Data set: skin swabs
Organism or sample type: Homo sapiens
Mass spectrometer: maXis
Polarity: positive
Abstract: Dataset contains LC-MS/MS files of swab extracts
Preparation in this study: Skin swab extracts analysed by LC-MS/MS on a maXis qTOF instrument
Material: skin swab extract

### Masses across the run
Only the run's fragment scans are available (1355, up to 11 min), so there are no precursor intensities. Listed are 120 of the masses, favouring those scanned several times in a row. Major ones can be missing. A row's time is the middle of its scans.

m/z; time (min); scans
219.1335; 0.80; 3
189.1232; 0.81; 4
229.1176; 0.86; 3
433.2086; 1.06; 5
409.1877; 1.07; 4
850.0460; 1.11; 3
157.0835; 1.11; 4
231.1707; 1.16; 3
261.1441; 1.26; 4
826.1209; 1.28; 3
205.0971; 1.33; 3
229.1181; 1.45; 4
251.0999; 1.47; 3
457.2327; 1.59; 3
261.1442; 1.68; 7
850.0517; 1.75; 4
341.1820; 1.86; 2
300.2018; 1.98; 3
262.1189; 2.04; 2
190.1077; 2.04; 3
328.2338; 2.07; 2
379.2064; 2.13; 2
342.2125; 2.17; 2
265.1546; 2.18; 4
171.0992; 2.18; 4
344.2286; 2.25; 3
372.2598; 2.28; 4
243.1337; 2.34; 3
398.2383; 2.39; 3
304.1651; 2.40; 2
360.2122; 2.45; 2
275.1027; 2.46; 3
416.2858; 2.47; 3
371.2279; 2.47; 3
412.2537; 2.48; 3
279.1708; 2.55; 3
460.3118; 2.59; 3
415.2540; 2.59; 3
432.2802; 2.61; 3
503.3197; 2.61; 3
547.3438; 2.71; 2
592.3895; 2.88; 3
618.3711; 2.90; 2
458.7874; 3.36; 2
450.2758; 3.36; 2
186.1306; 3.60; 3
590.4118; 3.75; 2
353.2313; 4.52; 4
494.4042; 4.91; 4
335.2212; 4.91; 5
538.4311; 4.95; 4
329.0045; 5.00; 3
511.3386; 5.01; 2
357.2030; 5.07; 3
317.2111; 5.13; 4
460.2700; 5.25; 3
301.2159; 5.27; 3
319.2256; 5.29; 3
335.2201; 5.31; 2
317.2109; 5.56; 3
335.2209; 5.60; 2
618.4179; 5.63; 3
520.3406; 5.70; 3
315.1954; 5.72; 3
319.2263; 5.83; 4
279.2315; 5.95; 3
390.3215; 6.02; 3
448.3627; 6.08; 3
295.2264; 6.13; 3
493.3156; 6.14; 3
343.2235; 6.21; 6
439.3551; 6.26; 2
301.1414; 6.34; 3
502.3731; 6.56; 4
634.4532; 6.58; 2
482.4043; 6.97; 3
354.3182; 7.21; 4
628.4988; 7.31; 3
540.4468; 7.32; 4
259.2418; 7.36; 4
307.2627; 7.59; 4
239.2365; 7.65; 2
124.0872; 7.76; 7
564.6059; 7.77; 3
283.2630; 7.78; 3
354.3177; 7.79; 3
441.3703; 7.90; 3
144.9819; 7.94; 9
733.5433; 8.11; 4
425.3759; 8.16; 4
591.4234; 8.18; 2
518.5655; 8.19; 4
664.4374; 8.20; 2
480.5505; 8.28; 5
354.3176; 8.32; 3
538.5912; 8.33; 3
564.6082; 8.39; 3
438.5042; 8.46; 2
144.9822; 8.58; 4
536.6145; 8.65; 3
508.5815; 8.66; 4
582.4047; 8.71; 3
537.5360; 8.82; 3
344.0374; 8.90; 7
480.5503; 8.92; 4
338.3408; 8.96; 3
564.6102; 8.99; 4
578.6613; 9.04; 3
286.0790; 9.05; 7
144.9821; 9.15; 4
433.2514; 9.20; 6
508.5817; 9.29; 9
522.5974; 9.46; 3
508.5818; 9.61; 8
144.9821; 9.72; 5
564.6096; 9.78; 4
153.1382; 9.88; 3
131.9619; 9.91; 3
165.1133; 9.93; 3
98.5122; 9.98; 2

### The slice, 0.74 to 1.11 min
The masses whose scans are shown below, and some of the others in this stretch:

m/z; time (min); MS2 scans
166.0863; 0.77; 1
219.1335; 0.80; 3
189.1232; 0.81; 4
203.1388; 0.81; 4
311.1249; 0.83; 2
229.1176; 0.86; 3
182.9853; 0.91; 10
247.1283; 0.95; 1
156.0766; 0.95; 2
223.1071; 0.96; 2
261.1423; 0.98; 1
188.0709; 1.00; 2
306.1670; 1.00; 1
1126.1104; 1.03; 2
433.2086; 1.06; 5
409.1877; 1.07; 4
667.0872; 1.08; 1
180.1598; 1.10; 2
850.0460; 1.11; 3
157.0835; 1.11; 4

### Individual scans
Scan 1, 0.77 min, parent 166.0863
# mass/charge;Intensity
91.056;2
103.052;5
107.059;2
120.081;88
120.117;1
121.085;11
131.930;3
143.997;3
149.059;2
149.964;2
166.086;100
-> Phenylalanine, NC(Cc1ccccc1)C(=O)O; C9H11NO2, [M+H]+. No standard was run. Class: Carboxylic acids and derivatives.
Peak formulas, by exact mass:
  166.086 precursor
  120.081 C8H10N+ phenylalanine immonium
  103.052 C8H7+ (CH5NO2 lost)
Possible structures for C9H11NO2 [M+H]+ (probability):
  Phenylalanine, NC(Cc1ccccc1)C(=O)O, p=0.92
  something else, p=0.08

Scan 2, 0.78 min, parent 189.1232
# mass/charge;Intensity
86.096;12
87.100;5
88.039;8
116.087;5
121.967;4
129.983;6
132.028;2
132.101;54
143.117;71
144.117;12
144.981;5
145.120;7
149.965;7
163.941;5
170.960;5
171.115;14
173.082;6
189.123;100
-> Likely formula C8H16N2O3 ([M+H]+, ion C8H17N2O3+). Class: Carboxylic acids and derivatives.
Peak formulas, by exact mass:
  189.123 precursor
  171.115 C8H15N2O2+ (H2O lost)
  143.117 C7H15N2O+ (CH2O2 lost)
  132.101 C6H14NO2+ (C2H3NO lost)
  88.039 C3H6NO2+ (C5H11NO lost)
  86.096 C5H12N+ (C3H5NO3 lost)
Possible structures for C8H16N2O3 [M+H]+ (probability):
  Gly-Ile, CCC(C)C(NC(=O)CN)C(=O)O, p=0.17
  something else, p=0.83

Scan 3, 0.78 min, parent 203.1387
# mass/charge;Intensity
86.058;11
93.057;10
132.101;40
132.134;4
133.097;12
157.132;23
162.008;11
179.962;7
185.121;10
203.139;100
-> [M+H]+ of C9H18N2O3; a weak lead is Ala-Ile, CCC(C)C(NC(=O)C(C)N)C(=O)O or something close to it. Class: Carboxylic acids and derivatives.
Peak formulas, by exact mass:
  203.139 precursor
  157.132 C8H17N2O+ (CH2O2 lost)
  133.097 C5H13N2O2+ (C4H6O lost)
  132.101 C6H14NO2+ (C3H5NO lost)
  86.058 C4H8NO+ (C5H11NO2 lost)

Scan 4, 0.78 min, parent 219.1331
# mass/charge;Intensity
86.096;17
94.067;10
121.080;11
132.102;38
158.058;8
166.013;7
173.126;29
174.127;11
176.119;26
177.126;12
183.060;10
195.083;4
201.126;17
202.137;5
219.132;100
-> Likely formula C9H18N2O4 ([M+H]+, ion C9H19N2O4+). Class: Carboxylic acids and derivatives.
Peak formulas, by exact mass:
  219.132 precursor
  173.126 C8H17N2O2+ (CH2O2 lost)
  132.102 C6H14NO2+ (C3H5NO2 lost)
  94.067 C6H8N+
  86.096 C5H12N+ (C4H7NO4 lost)
Possible structures for C9H18N2O4 [M+H]+ (probability):
  Serylleucine, CC(C)CC(NC(=O)C(N)CO)C(=O)O, p=0.36
  CC(C)CC(NC(=O)C(O)CN)C(=O)O, p=0.07
  something else, p=0.57

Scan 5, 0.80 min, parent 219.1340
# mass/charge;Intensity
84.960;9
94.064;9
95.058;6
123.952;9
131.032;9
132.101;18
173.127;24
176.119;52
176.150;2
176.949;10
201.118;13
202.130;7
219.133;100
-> Ion formula C9H19N2O4+; adduct and structure open. A better scan would help confirm this.

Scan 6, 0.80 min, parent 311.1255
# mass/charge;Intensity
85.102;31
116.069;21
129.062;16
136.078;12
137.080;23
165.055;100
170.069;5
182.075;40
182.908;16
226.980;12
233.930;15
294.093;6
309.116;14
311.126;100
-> Tentatively Glutamyltyrosine, NC(CCC(=O)NC(Cc1ccc(O)cc1)C(=O)O)C(=O)O (C14H18N2O6, [M+H]+). Class: Carboxylic acids and derivatives. A better scan would help confirm this.
Peak formulas, by exact mass:
  311.126 precursor
  165.055 C9H9O3+ (C5H10N2O3 lost)
  137.080 C5H13O4+ (C9H6N2O2 lost)
  116.069 C5H10NO2+ (C9H9NO4 lost)
  85.102 C6H13+
Possible structures for C14H18N2O6 [M+H]+ (probability):
  Glutamyltyrosine, NC(CCC(=O)NC(Cc1ccc(O)cc1)C(=O)O)C(=O)O, p=0.50
  alpha-Glutamyl-Tyrosine, NC(CCC(=O)O)C(=O)NC(Cc1ccc(O)cc1)C(=O)O, p=0.07
  something else, p=0.43

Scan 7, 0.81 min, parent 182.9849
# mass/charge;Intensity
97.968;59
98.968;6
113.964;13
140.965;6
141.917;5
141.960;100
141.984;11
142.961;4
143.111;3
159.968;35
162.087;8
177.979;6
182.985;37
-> Reads as inorganic or metal-containing ion.

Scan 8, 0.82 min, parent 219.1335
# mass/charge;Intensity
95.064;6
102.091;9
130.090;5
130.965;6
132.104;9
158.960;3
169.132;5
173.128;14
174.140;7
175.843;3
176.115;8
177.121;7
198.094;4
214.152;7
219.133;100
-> Ion formula C9H19N2O4+; adduct and structure open. A better scan would help confirm this.

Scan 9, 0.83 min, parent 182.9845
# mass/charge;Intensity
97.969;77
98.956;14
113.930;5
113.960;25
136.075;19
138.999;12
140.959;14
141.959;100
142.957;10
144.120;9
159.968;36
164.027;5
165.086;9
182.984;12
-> Reads as inorganic or metal-containing ion.

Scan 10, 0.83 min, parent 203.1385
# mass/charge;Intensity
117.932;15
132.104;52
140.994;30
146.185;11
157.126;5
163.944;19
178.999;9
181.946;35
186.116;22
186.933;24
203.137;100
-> Ion formula C9H19N2O3+; adduct and structure open. A better scan would help confirm this. Some main peaks are unassigned, so the spectrum may be mixed.

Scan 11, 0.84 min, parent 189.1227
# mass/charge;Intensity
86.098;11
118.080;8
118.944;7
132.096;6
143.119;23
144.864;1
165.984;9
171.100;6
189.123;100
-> Likely formula C8H16N2O3 ([M+H]+, ion C8H17N2O3+).

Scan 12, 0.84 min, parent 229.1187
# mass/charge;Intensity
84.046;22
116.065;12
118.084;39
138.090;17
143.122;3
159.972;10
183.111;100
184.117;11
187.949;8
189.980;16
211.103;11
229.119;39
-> Ion formula C10H17N2O4+; adduct and structure open. A better scan would help confirm this.

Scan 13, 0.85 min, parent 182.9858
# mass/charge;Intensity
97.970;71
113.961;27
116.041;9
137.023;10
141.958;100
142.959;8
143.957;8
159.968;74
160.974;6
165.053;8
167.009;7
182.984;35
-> Reads as inorganic or metal-containing ion.

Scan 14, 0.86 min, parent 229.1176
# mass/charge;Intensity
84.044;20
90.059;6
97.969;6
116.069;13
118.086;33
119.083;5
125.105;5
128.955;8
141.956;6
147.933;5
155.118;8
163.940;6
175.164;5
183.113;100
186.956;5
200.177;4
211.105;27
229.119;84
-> [M+H]+ of C10H16N2O4; a weak lead is Pyroglutamylvaline, CC(C)C(NC(=O)C1CCC(=O)N1)C(=O)O or something close to it. Class: Carboxylic acids and derivatives. A better scan would help confirm this.
Peak formulas, by exact mass:
  229.119 precursor
  183.113 C9H15N2O2+ (CH2O2 lost)
  155.118 C8H15N2O+ (C2H2O3 lost)
  118.086 C5H12NO2+ (C5H5NO2 lost)
  116.069 C5H10NO2+ (C5H7NO2 lost)
  84.044 C4H6NO+ (C6H11NO3 lost)
Possible structures for C10H16N2O4 [M+H]+ (probability):
  Pyroglutamylvaline, CC(C)C(NC(=O)C1CCC(=O)N1)C(=O)O, p=0.17
  something else, p=0.83

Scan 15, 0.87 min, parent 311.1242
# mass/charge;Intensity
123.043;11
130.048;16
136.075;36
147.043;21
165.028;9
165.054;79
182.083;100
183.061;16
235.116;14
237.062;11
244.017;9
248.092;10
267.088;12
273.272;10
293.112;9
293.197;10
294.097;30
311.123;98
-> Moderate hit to Glutamyltyrosine, C(CC(N)C(=O)O)C(O)=NC(Cc1ccc(O)cc1)C(=O)O; C14H18N2O6 as [M+H]+. The formula is firmer than the structure. Compound class: Organic acids and derivatives > Carboxylic acids and derivatives.
Peak formulas, by exact mass:
  311.123 precursor
  294.097 C14H16NO6+ (NH3 lost)
  248.092 C13H14NO4+ (CH5NO2 lost)
  165.054 C9H9O3+ (C5H10N2O3 lost)
  147.043 C9H7O2+ (C5H12N2O4 lost)
  136.075 C8H10NO+ (C6H9NO5 lost)
  130.048 C5H8NO3+ (C9H11NO3 lost)
  123.043 C7H7O2+ (C7H12N2O4 lost)

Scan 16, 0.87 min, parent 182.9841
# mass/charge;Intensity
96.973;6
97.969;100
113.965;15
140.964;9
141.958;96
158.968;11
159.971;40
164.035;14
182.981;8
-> Reads as inorganic or metal-containing ion.

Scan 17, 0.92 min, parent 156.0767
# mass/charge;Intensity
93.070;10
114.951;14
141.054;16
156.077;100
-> Ion formula C6H10N3O2+; adduct and structure open. A better scan would help confirm this.

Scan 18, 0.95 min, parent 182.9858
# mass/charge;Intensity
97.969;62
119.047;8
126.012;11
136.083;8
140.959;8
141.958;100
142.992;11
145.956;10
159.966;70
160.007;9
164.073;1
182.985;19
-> Reads as inorganic or metal-containing ion.

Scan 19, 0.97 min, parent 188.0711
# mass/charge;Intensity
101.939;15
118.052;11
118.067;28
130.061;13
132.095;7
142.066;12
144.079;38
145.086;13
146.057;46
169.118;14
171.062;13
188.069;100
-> Ion formula C11H10NO2+; adduct and structure open.

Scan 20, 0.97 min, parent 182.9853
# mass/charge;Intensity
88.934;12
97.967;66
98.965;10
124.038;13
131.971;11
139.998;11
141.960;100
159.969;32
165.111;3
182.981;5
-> Likely iron adduct ion: FeC5H7N2O2+.

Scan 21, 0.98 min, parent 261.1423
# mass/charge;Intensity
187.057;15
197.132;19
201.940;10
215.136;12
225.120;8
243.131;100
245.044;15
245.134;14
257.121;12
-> Likely formula C11H20N2O5 ([M+H]+, ion C11H21N2O5+). A better scan would help confirm this.
Peak formulas, by exact mass:
  243.131 C11H19N2O4+ (H2O lost)
Possible structures for C11H20N2O5 [M+H]+ (probability):
  Glu-Leu, CC(C)CC(NC(=O)C(N)CCC(=O)O)C(=O)O, p=0.25
  glutamylisoleucine, CCC(C)C(NC(=O)C(N)CCC(=O)O)C(=O)O, p=0.04
  something else, p=0.71

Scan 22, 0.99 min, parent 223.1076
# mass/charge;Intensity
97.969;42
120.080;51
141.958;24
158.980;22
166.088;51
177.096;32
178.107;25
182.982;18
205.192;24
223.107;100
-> Ion formula C11H15N2O3+; adduct and structure open. Some main peaks are unassigned, so the spectrum may be mixed.

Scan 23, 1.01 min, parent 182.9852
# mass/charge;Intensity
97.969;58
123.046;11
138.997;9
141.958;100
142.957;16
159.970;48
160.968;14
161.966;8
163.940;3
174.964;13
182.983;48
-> Reads as inorganic or metal-containing ion.

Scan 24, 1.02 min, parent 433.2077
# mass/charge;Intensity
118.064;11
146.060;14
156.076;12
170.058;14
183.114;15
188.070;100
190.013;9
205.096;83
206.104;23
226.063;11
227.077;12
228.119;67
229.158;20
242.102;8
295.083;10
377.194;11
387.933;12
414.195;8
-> Candidate ion formulas, none certain: C21H29N4O6+, score 0.08. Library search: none.

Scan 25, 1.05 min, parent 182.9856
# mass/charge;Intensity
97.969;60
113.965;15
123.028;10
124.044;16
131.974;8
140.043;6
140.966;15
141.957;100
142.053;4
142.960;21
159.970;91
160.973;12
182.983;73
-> Reads as inorganic or metal-containing ion.

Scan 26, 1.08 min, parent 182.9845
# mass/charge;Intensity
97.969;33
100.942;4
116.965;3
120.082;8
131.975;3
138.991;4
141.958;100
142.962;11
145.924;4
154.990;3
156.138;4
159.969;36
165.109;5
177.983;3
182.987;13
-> Reads as inorganic or metal-containing ion.

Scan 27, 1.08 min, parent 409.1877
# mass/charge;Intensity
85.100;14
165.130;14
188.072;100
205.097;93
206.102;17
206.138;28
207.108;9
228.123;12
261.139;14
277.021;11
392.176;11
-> Tentatively Tryptophan, NC(Cc1c[nH]c2ccccc12)C(=O)O (C11H12N2O2, [2M+H]+). This ion alone may not settle the call.
Peak formulas, by exact mass:
  261.139 C18H17N2+ (C4H8N2O4 lost)
  228.123 C11H18NO4+ (C11H7N3 lost)
  207.108 C6H15N4O4+
  205.097 C11H13N2O2+
  188.072 C11H10NO2+
  85.100 C6H13+

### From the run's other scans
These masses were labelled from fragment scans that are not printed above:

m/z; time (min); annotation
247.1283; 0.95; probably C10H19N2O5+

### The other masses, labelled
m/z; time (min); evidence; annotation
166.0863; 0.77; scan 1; Phenylalanine, C9H11NO2 [M+H]+
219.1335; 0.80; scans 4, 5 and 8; probably C9H18N2O4 [M+H]+
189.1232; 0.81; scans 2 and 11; probably C8H16N2O3 [M+H]+
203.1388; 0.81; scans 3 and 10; tentatively Ala-Ile or an isomer, C9H18N2O3 [M+H]+
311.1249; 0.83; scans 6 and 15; tentatively Glutamyltyrosine, C14H18N2O6 [M+H]+
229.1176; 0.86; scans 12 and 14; tentatively Pyroglutamylvaline or an isomer, C10H16N2O4 [M+H]+
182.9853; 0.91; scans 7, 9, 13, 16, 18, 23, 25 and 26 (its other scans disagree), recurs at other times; probably an inorganic or metal-containing ion (perhaps background, or a peak's tail)
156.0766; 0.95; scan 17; probably C6H10N3O2+
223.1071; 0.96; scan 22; probably C11H15N2O3+ (the spectrum may be mixed)
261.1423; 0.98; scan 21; probably C11H20N2O5 [M+H]+
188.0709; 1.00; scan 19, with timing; probably [M+H-NH3]+ of the molecule that gives 409.1877 (tentatively Tryptophan)
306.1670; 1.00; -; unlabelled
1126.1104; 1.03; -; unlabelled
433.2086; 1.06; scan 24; unlabelled
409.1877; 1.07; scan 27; tentatively Tryptophan, C11H12N2O2 [2M+H]+
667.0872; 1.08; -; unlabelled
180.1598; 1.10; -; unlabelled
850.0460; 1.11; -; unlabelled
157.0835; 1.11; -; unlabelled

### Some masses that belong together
- At 1.07 min, 2 masses probably come from one molecule, tentatively Tryptophan (C11H12N2O2): 409.1877 [2M+H]+ and 188.0709 [M+H-NH3]+.